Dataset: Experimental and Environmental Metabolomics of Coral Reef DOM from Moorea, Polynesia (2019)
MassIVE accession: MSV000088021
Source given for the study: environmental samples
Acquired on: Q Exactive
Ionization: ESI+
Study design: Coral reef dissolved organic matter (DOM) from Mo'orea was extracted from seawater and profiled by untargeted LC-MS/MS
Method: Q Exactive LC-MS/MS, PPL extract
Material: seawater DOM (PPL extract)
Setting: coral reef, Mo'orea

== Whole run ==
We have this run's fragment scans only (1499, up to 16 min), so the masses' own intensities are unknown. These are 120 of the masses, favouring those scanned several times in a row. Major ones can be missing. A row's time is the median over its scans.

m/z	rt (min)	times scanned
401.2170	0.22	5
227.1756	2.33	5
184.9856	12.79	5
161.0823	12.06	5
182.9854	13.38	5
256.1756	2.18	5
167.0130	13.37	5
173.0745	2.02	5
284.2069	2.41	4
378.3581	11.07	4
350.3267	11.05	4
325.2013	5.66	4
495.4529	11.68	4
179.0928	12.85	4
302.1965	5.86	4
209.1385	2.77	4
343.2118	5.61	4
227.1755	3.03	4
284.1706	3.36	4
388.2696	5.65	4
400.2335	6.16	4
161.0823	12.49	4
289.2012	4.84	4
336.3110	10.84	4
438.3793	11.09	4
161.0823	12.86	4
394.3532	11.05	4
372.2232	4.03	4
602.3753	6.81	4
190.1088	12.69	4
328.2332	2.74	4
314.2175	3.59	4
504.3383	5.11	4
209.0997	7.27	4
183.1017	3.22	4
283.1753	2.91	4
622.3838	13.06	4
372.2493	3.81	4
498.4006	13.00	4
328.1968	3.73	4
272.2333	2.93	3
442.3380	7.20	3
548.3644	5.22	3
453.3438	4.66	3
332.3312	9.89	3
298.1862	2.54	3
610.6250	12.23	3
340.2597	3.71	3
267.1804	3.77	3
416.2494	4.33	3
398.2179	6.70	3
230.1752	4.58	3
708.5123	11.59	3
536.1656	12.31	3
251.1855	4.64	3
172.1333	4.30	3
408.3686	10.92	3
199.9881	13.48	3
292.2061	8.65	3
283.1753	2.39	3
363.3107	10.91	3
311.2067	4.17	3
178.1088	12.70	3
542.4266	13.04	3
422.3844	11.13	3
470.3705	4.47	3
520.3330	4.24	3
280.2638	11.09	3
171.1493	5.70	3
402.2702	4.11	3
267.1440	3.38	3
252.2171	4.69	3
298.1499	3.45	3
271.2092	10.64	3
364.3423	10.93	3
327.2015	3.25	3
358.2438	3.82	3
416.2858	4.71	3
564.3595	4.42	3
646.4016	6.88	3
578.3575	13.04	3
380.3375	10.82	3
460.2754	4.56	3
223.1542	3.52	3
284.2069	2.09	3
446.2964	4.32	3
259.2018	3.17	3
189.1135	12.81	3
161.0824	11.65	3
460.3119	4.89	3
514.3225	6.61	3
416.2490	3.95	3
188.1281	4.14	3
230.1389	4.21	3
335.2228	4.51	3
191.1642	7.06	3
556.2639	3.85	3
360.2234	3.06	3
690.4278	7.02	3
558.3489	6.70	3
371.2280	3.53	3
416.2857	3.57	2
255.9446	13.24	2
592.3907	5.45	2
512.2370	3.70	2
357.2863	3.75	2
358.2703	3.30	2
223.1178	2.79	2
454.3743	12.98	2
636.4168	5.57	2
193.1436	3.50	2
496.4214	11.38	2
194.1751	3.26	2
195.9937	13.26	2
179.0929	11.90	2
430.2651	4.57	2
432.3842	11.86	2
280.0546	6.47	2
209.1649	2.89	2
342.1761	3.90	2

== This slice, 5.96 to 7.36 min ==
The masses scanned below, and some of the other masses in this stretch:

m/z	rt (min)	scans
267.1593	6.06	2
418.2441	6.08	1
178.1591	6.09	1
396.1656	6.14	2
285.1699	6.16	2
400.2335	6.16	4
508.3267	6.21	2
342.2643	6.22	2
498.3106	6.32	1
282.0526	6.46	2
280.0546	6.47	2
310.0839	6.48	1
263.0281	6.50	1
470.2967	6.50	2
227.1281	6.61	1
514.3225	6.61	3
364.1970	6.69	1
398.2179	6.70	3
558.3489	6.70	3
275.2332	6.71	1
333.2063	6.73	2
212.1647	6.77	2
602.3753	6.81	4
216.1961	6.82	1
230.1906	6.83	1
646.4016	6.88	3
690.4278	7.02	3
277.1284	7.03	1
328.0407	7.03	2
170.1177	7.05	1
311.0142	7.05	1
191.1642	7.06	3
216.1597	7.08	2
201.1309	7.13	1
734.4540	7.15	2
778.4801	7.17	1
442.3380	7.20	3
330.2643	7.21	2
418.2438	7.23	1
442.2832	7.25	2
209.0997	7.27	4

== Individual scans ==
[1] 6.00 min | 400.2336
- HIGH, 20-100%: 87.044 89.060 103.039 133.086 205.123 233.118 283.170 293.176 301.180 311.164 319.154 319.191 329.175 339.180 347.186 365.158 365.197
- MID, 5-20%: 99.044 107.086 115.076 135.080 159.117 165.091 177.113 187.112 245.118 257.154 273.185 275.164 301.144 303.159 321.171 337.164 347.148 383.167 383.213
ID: Ion C20H34NO7+, likely [M+NH4]+ of C20H30O7; structure open.
Annotated peaks:
- m/z 87.044 C4H7O2+
- m/z 89.060 C4H9O2+
- m/z 99.044 C5H7O2+
- m/z 103.039 C4H7O3+
- m/z 107.086 C8H11+
- m/z 115.076 C6H11O2+
- m/z 133.086 C6H13O3+
- m/z 135.080 C9H11O+
- m/z 159.117 C12H15+
- m/z 165.091 C10H13O2+
- m/z 177.113 C8H17O4+
- m/z 187.112 C13H15O+
- m/z 205.123 C13H17O2+
- m/z 257.154 C17H21O2+
- m/z 273.185 C18H25O2+
- m/z 275.164 C17H23O3+
- m/z 283.170 C19H23O2+
- m/z 301.144 C18H21O4+
- m/z 301.180 C19H25O3+
- m/z 303.159 C18H23O4+
- m/z 311.164 C20H23O3+
- m/z 319.154 C18H23O5+
- m/z 319.191 C19H27O4+
- m/z 321.171 C18H25O5+
- m/z 329.175 C20H25O4+
- m/z 337.164 C18H25O6+
- m/z 339.180 C18H27O6+ (loss of C2H7NO)
- m/z 347.186 C20H27O5+ (loss of 2 H2O + NH3)
- m/z 365.197 C20H29O6+ (loss of H2O + NH3)

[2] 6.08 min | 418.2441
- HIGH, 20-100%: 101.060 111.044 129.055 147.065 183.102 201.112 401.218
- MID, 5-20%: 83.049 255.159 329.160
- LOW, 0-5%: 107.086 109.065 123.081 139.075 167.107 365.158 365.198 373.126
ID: Ion formula C20H36NO8+; adduct and structure open.
Annotated peaks:
- m/z 83.049 C5H7O+
- m/z 101.060 C5H9O2+
- m/z 111.044 C6H7O2+
- m/z 129.055 C6H9O3+
- m/z 147.065 C6H11O4+
- m/z 167.107 C10H15O2+
- m/z 183.102 C10H15O3+
- m/z 201.112 C10H17O4+
- m/z 255.159 C14H23O4+
- m/z 329.160 C16H25O7+ (loss of C4H11NO)
- m/z 401.218 C20H33O8+ (loss of NH3)

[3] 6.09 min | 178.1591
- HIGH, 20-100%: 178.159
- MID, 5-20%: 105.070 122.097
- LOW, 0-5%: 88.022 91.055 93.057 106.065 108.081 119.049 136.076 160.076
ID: Ion C12H20N+, likely [M+H]+ of C12H19N; structure open.
Annotated peaks:
- m/z 91.055 C7H7+ (loss of C5H13N)
- m/z 93.057 C6H7N+•
- m/z 105.070 C8H9+ (loss of C4H11N)
- m/z 106.065 C7H8N+ (loss of C5H12)
- m/z 108.081 C7H10N+ (loss of C5H10)
- m/z 122.097 C8H12N+ (loss of C4H8)
- m/z 178.159 precursor

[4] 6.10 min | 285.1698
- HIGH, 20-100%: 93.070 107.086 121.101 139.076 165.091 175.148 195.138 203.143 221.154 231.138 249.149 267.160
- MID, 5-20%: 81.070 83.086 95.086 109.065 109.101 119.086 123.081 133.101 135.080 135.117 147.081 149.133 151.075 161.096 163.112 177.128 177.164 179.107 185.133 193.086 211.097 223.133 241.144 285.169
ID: Ion formula C15H25O5+; adduct and structure open.
Annotated peaks:
- m/z 81.070 C6H9+
- m/z 83.086 C6H11+
- m/z 93.070 C7H9+
- m/z 95.086 C7H11+
- m/z 107.086 C8H11+
- m/z 109.065 C7H9O+
- m/z 109.101 C8H13+
- m/z 119.086 C9H11+
- m/z 121.101 C9H13+
- m/z 123.081 C8H11O+
- m/z 133.101 C10H13+
- m/z 135.080 C9H11O+
- m/z 135.117 C10H15+
- m/z 139.076 C8H11O2+
- m/z 147.081 C10H11O+
- m/z 149.133 C11H17+
- m/z 151.075 C9H11O2+
- m/z 163.112 C11H15O+
- m/z 165.091 C10H13O2+
- m/z 175.148 C13H19+
- m/z 177.128 C12H17O+
- m/z 177.164 C13H21+
- m/z 179.107 C11H15O2+
- m/z 185.133 C14H17+
- m/z 195.138 C12H19O2+ (loss of C3H6O3)
- m/z 203.143 C14H19O+
- m/z 211.097 C11H15O4+ (loss of C4H10O)
- m/z 221.154 C14H21O2+ (loss of CH2O2 + H2O)
- m/z 223.133 C13H19O3+ (loss of C2H6O2)
- m/z 231.138 C15H19O2+ (loss of 3 H2O)
- m/z 241.144 C13H21O4+ (loss of C2H4O)
- m/z 249.149 C15H21O3+ (loss of 2 H2O)
- m/z 267.160 C15H23O4+ (loss of H2O)
- m/z 285.169 precursor

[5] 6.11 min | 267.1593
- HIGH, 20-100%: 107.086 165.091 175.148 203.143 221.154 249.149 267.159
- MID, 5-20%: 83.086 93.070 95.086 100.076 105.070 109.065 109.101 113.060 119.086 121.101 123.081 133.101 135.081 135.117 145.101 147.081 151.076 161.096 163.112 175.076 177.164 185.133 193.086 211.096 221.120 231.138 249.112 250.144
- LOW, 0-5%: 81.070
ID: Ion formula C15H23O4+; adduct and structure open. Likely class: Prenol lipids. May be an in-source fragment.
Annotated peaks:
- m/z 81.070 C6H9+
- m/z 83.086 C6H11+
- m/z 93.070 C7H9+
- m/z 95.086 C7H11+
- m/z 105.070 C8H9+
- m/z 107.086 C8H11+
- m/z 109.065 C7H9O+
- m/z 109.101 C8H13+
- m/z 113.060 C6H9O2+
- m/z 119.086 C9H11+
- m/z 121.101 C9H13+
- m/z 123.081 C8H11O+
- m/z 133.101 C10H13+
- m/z 135.081 C9H11O+
- m/z 135.117 C10H15+
- m/z 145.101 C11H13+
- m/z 147.081 C10H11O+
- m/z 151.076 C9H11O2+
- m/z 161.096 C11H13O+
- m/z 163.112 C11H15O+
- m/z 165.091 C10H13O2+
- m/z 175.148 C13H19+ (loss of C2H4O4)
- m/z 177.164 C13H21+ (loss of C2H2O4)
- m/z 185.133 C14H17+
- m/z 193.086 C11H13O3+ (loss of C4H10O)
- m/z 203.143 C14H19O+ (loss of CH2O2 + H2O)
- m/z 211.096 C11H15O4+ (loss of C4H8)
- m/z 221.154 C14H21O2+ (loss of CH2O2)
- m/z 231.138 C15H19O2+ (loss of 2 H2O)
- m/z 249.149 C15H21O3+ (loss of H2O)
- m/z 267.159 precursor

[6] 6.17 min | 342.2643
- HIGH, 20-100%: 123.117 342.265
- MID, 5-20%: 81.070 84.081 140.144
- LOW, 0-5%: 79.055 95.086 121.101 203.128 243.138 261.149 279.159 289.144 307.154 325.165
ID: Ion formula C19H36NO4+; adduct and structure open. Likely class: Fatty Acyls.
Annotated peaks:
- m/z 81.070 C6H9+
- m/z 84.081 C5H10N+
- m/z 95.086 C7H11+
- m/z 123.117 C9H15+
- m/z 140.144 C9H18N+
- m/z 203.128 C10H19O4+
- m/z 342.265 precursor

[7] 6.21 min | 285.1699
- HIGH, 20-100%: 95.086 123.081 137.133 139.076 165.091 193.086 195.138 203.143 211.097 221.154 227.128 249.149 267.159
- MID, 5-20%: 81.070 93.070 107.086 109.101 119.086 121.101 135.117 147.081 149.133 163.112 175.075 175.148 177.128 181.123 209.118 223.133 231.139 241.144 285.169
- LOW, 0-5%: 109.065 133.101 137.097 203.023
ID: Ion formula C15H25O5+; adduct and structure open.
Annotated peaks:
- m/z 81.070 C6H9+
- m/z 93.070 C7H9+
- m/z 95.086 C7H11+
- m/z 107.086 C8H11+
- m/z 109.065 C7H9O+
- m/z 109.101 C8H13+
- m/z 119.086 C9H11+
- m/z 121.101 C9H13+
- m/z 123.081 C8H11O+
- m/z 133.101 C10H13+
- m/z 135.117 C10H15+
- m/z 137.097 C9H13O+
- m/z 137.133 C10H17+
- m/z 139.076 C8H11O2+
- m/z 147.081 C10H11O+
- m/z 149.133 C11H17+
- m/z 163.112 C11H15O+
- m/z 165.091 C10H13O2+
- m/z 175.148 C13H19+
- m/z 177.128 C12H17O+
- m/z 181.123 C11H17O2+
- m/z 195.138 C12H19O2+ (loss of C3H6O3)
- m/z 203.143 C14H19O+
- m/z 209.118 C12H17O3+ (loss of C3H8O2)
- m/z 211.097 C11H15O4+ (loss of C4H10O)
- m/z 221.154 C14H21O2+ (loss of CH2O2 + H2O)
- m/z 223.133 C13H19O3+ (loss of C2H6O2)
- m/z 227.128 C12H19O4+ (loss of C3H6O)
- m/z 231.139 C15H19O2+ (loss of 3 H2O)
- m/z 241.144 C13H21O4+ (loss of C2H4O)
- m/z 249.149 C15H21O3+ (loss of 2 H2O)
- m/z 267.159 C15H23O4+ (loss of H2O)
- m/z 285.169 precursor

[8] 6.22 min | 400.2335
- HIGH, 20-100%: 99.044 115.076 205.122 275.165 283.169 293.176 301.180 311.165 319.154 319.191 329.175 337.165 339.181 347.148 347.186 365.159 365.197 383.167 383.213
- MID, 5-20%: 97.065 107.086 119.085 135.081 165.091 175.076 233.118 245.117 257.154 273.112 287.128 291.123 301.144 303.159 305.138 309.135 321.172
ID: Ion C20H34NO7+, likely [M+NH4]+ of C20H30O7; structure open.
Annotated peaks:
- m/z 97.065 C6H9O+
- m/z 99.044 C5H7O2+
- m/z 107.086 C8H11+
- m/z 115.076 C6H11O2+
- m/z 119.085 C9H11+
- m/z 135.081 C9H11O+
- m/z 165.091 C10H13O2+
- m/z 175.076 C11H11O2+
- m/z 205.122 C13H17O2+
- m/z 257.154 C17H21O2+
- m/z 275.165 C17H23O3+
- m/z 283.169 C19H23O2+
- m/z 287.128 C17H19O4+
- m/z 293.176 C17H25O4+
- m/z 301.144 C18H21O4+
- m/z 301.180 C19H25O3+
- m/z 303.159 C18H23O4+
- m/z 305.138 C17H21O5+
- m/z 311.165 C20H23O3+
- m/z 319.154 C18H23O5+
- m/z 319.191 C19H27O4+
- m/z 329.175 C20H25O4+
- m/z 337.165 C18H25O6+
- m/z 339.181 C18H27O6+ (loss of C2H7NO)
- m/z 347.186 C20H27O5+ (loss of 2 H2O + NH3)
- m/z 365.197 C20H29O6+ (loss of H2O + NH3)

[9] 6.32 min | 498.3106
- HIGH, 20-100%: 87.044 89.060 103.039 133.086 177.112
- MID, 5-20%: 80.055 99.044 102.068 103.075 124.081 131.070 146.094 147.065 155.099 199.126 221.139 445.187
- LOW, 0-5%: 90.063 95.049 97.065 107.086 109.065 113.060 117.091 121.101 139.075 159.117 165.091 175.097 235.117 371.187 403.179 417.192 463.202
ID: Fragments with one fitting formula: 147.065 C6H11O4+, 133.086 C6H13O3+, 131.070 C6H11O3+, 103.075 C5H11O2+, 103.039 C4H7O3+, 99.044 C5H7O2+, 89.060 C4H9O2+, 87.044 C4H7O2+. Commonly read as 133.086 (polyethylene glycol unit), 89.060 (polyethylene glycol unit), though other structures fit. Tentative formulas, best first: C23H50NO6P2+, score 0.15. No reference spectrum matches.

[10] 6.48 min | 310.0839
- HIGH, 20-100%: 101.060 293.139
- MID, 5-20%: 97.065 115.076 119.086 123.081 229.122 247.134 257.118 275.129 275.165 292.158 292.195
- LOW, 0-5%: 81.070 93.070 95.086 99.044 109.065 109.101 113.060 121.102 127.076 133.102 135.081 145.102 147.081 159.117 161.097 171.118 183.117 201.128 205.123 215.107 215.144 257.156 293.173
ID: Tentative formulas, best first: C14H17NO5P+, score 0.61; C15H17ClNO4+, score 0.31. The first would be C14H16NO5P as [M+H]+. Assuming C14H17NO5P+: fragments: 205.123 C13H17O2+, 161.097 C11H13O+, 159.117 C12H15+, 147.081 C10H11O+, 145.102 C11H13+, 123.081 C8H11O+, 121.102 C9H13+, 119.086 C9H11+, 115.076 C6H11O2+, 101.060 C5H9O2+, 99.044 C5H7O2+, 97.065 C6H9O+, 95.086 C7H11+. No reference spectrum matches.

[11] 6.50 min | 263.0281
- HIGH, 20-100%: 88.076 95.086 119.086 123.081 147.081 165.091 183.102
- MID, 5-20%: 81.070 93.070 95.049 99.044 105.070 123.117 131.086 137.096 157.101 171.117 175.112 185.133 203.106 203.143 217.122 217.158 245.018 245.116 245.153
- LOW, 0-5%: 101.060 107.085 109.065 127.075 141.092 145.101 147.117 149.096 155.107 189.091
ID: Best ion formula, uncertain: C10H16BrO3+.
Annotated peaks:
- m/z 81.070 C6H9+
- m/z 93.070 C7H9+
- m/z 95.049 C6H7O+
- m/z 95.086 C7H11+
- m/z 99.044 C5H7O2+
- m/z 101.060 C5H9O2+
- m/z 105.070 C8H9+
- m/z 107.085 C8H11+
- m/z 109.065 C7H9O+
- m/z 119.086 C9H11+
- m/z 123.081 C8H11O+
- m/z 123.117 C9H15+
- m/z 127.075 C7H11O2+
- m/z 131.086 C10H11+
- m/z 137.096 C9H13O+
- m/z 141.092 C8H13O2+
- m/z 147.081 C10H11O+
- m/z 149.096 C10H13O+
- m/z 155.107 C9H15O2+
- m/z 165.091 C10H13O2+
- m/z 183.102 C10H15O3+ (loss of HBr)
- m/z 245.018 C10H14BrO2+ (loss of H2O)

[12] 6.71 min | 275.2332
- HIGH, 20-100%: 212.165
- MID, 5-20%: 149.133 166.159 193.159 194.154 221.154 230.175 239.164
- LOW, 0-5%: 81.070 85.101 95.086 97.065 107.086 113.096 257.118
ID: Best ion formula, uncertain: C14H31N2O3+. Another ion of the same compound would help confirm this.
Annotated peaks:
- m/z 81.070 C6H9+
- m/z 113.096 C7H13O+
- m/z 149.133 C11H17+
- m/z 166.159 C11H20N+
- m/z 193.159 C13H21O+
- m/z 194.154 C12H20NO+
- m/z 212.165 C12H22NO2+
- m/z 230.175 C12H24NO3+ (loss of C2H7N)

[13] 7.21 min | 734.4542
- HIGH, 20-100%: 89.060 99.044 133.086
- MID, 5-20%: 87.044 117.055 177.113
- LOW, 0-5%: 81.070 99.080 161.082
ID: Ion C33H68NO16+, likely [M+NH4]+ of C33H64O16; structure open.
Annotated peaks:
- m/z 87.044 C4H7O2+
- m/z 89.060 C4H9O2+
- m/z 99.044 C5H7O2+
- m/z 99.080 C6H11O+
- m/z 117.055 C5H9O3+
- m/z 133.086 C6H13O3+
- m/z 177.113 C8H17O4+

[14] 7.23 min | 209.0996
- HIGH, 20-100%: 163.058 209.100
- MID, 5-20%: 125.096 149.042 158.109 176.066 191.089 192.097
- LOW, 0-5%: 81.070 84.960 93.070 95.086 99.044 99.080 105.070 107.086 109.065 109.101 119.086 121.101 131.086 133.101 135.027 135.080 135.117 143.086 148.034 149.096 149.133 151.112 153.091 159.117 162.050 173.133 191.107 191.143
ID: Ion formula C12H17OS+; adduct and structure open.
Annotated peaks:
- m/z 81.070 C6H9+
- m/z 93.070 C7H9+
- m/z 95.086 C7H11+
- m/z 99.080 C6H11O+
- m/z 105.070 C8H9+
- m/z 107.086 C8H11+
- m/z 109.065 C7H9O+
- m/z 109.101 C8H13+ (loss of C4H4OS)
- m/z 119.086 C9H11+ (loss of C3H6OS)
- m/z 121.101 C9H13+ (loss of C3H4OS)
- m/z 125.096 C8H13O+ (loss of C4H4S)
- m/z 131.086 C10H11+ (loss of C2H6OS)
- m/z 133.101 C10H13+ (loss of C2H4OS)
- m/z 135.027 C8H7S+ (loss of C4H10O)
- m/z 135.080 C9H11O+ (loss of C3H6S)
- m/z 135.117 C10H15+ (loss of C2H2OS)
- m/z 143.086 C11H11+
- m/z 149.042 C9H9S+ (loss of C3H8O)
- m/z 149.096 C10H13O+ (loss of C2H4S)
- m/z 149.133 C11H17+ (loss of COS)
- m/z 151.112 C10H15O+ (loss of C2H2S)
- m/z 158.109 C12H14+•
- m/z 159.117 C12H15+ (loss of H2OS)
- m/z 162.050 C10H10S+•
- m/z 163.058 C10H11S+ (loss of C2H6O)
- m/z 176.066 C11H12S+•
- m/z 191.089 C12H15S+ (loss of H2O)
- m/z 192.097 C12H16S+•
- m/z 209.100 precursor

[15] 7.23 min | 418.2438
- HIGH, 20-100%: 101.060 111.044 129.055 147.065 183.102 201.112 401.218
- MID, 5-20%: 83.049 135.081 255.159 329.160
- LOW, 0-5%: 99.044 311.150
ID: Ion formula C20H36NO8+; adduct and structure open.
Annotated peaks:
- m/z 83.049 C5H7O+
- m/z 101.060 C5H9O2+
- m/z 111.044 C6H7O2+
- m/z 129.055 C6H9O3+
- m/z 135.081 C9H11O+
- m/z 147.065 C6H11O4+
- m/z 183.102 C10H15O3+
- m/z 201.112 C10H17O4+
- m/z 255.159 C14H23O4+
- m/z 329.160 C16H25O7+ (loss of C4H11NO)
- m/z 401.218 C20H33O8+ (loss of NH3)

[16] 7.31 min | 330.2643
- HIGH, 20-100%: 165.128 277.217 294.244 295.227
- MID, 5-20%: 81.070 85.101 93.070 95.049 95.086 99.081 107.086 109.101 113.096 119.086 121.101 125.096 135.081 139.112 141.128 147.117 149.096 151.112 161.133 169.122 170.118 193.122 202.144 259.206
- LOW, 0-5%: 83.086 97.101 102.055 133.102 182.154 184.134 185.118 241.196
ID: Ion formula C18H36NO4+; adduct and structure open.
Annotated peaks:
- m/z 81.070 C6H9+
- m/z 83.086 C6H11+
- m/z 85.101 C6H13+
- m/z 93.070 C7H9+
- m/z 95.049 C6H7O+
- m/z 95.086 C7H11+
- m/z 97.101 C7H13+
- m/z 99.081 C6H11O+
- m/z 107.086 C8H11+
- m/z 109.101 C8H13+
- m/z 113.096 C7H13O+
- m/z 119.086 C9H11+
- m/z 121.101 C9H13+
- m/z 125.096 C8H13O+
- m/z 133.102 C10H13+
- m/z 135.081 C9H11O+
- m/z 139.112 C9H15O+
- m/z 141.128 C9H17O+
- m/z 147.117 C11H15+
- m/z 149.096 C10H13O+
- m/z 151.112 C10H15O+
- m/z 161.133 C12H17+
- m/z 165.128 C11H17O+
- m/z 169.122 C10H17O2+
- m/z 170.118 C9H16NO2+
- m/z 182.154 C11H20NO+
- m/z 184.134 C10H18NO2+
- m/z 185.118 C10H17O3+
- m/z 202.144 C10H20NO3+
- m/z 241.196 C18H25+
- m/z 259.206 C18H27O+
- m/z 277.217 C18H29O2+ (loss of 2 H2O + NH3)
- m/z 294.244 C18H32NO2+ (loss of 2 H2O)
- m/z 295.227 C18H31O3+ (loss of H2O + NH3)

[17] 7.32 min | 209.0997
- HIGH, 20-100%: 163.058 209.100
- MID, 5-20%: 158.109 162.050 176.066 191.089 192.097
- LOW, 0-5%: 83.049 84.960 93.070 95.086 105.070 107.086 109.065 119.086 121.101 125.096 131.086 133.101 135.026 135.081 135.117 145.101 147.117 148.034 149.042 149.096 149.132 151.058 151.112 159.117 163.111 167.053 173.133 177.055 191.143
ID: Ion formula C12H17OS+; adduct and structure open.
Annotated peaks:
- m/z 83.049 C5H7O+
- m/z 93.070 C7H9+
- m/z 95.086 C7H11+
- m/z 105.070 C8H9+
- m/z 107.086 C8H11+
- m/z 109.065 C7H9O+
- m/z 119.086 C9H11+ (loss of C3H6OS)
- m/z 121.101 C9H13+ (loss of C3H4OS)
- m/z 125.096 C8H13O+ (loss of C4H4S)
- m/z 131.086 C10H11+ (loss of C2H6OS)
- m/z 133.101 C10H13+ (loss of C2H4OS)
- m/z 135.026 C8H7S+ (loss of C4H10O)
- m/z 135.081 C9H11O+ (loss of C3H6S)
- m/z 135.117 C10H15+ (loss of C2H2OS)
- m/z 145.101 C11H13+ (loss of CH4OS)
- m/z 147.117 C11H15+ (loss of CH2OS)
- m/z 149.042 C9H9S+ (loss of C3H8O)
- m/z 149.096 C10H13O+ (loss of C2H4S)
- m/z 149.132 C11H17+ (loss of COS)
- m/z 151.058 C9H11S+ (loss of C3H6O)
- m/z 151.112 C10H15O+ (loss of C2H2S)
- m/z 158.109 C12H14+•
- m/z 159.117 C12H15+ (loss of H2OS)
- m/z 162.050 C10H10S+•
- m/z 163.058 C10H11S+ (loss of C2H6O)
- m/z 163.111 C11H15O+ (loss of CH2S)
- m/z 167.053 C9H11OS+ (loss of C3H6)
- m/z 176.066 C11H12S+•
- m/z 191.089 C12H15S+ (loss of H2O)
- m/z 192.097 C12H16S+•
- m/z 209.100 precursor

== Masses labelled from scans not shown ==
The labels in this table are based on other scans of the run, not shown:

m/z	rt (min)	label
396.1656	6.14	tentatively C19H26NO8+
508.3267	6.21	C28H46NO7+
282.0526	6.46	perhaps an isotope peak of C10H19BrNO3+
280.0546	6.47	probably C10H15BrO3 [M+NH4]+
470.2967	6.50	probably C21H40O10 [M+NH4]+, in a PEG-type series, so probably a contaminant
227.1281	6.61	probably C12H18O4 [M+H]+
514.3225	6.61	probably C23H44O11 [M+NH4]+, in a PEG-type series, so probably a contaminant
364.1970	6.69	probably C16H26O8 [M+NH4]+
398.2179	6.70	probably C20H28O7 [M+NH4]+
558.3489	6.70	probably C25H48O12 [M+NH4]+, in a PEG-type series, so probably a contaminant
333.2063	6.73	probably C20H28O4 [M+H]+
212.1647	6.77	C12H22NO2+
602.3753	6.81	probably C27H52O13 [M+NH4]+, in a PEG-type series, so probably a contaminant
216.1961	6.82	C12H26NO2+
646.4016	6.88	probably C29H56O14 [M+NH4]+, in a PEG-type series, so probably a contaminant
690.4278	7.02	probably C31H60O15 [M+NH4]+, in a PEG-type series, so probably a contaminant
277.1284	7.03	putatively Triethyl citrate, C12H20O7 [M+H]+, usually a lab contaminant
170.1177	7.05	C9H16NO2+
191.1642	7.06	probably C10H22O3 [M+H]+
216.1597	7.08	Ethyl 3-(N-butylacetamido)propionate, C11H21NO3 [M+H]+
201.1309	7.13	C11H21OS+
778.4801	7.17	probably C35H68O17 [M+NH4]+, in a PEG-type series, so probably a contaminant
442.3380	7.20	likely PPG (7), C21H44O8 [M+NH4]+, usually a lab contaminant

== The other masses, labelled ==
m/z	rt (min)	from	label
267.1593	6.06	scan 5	C15H23O4+
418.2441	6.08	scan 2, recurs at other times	C20H36NO8+ (perhaps background, or a peak's tail)
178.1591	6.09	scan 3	probably C12H19N [M+H]+
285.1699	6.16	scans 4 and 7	C15H25O5+
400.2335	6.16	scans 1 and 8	probably C20H30O7 [M+NH4]+
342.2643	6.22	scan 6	C19H36NO4+
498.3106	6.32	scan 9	not assigned
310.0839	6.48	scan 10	not assigned
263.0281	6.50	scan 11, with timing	probably [M+H]+ of the molecule that gives 280.0546 (C10H15BrO3)
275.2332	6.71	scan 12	tentatively C14H31N2O3+
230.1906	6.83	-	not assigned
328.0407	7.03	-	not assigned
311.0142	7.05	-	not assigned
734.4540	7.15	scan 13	probably C33H64O16 [M+NH4]+, in a PEG-type series, so probably a contaminant
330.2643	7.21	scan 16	C18H36NO4+
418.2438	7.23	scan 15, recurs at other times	C20H36NO8+ (perhaps background, or a peak's tail)
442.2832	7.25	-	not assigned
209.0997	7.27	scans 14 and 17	C12H17OS+

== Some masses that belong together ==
- At 6.47 min, 2 masses probably come from one molecule, C10H15BrO3: 280.0546 [M+NH4]+ and 263.0281 [M+H]+.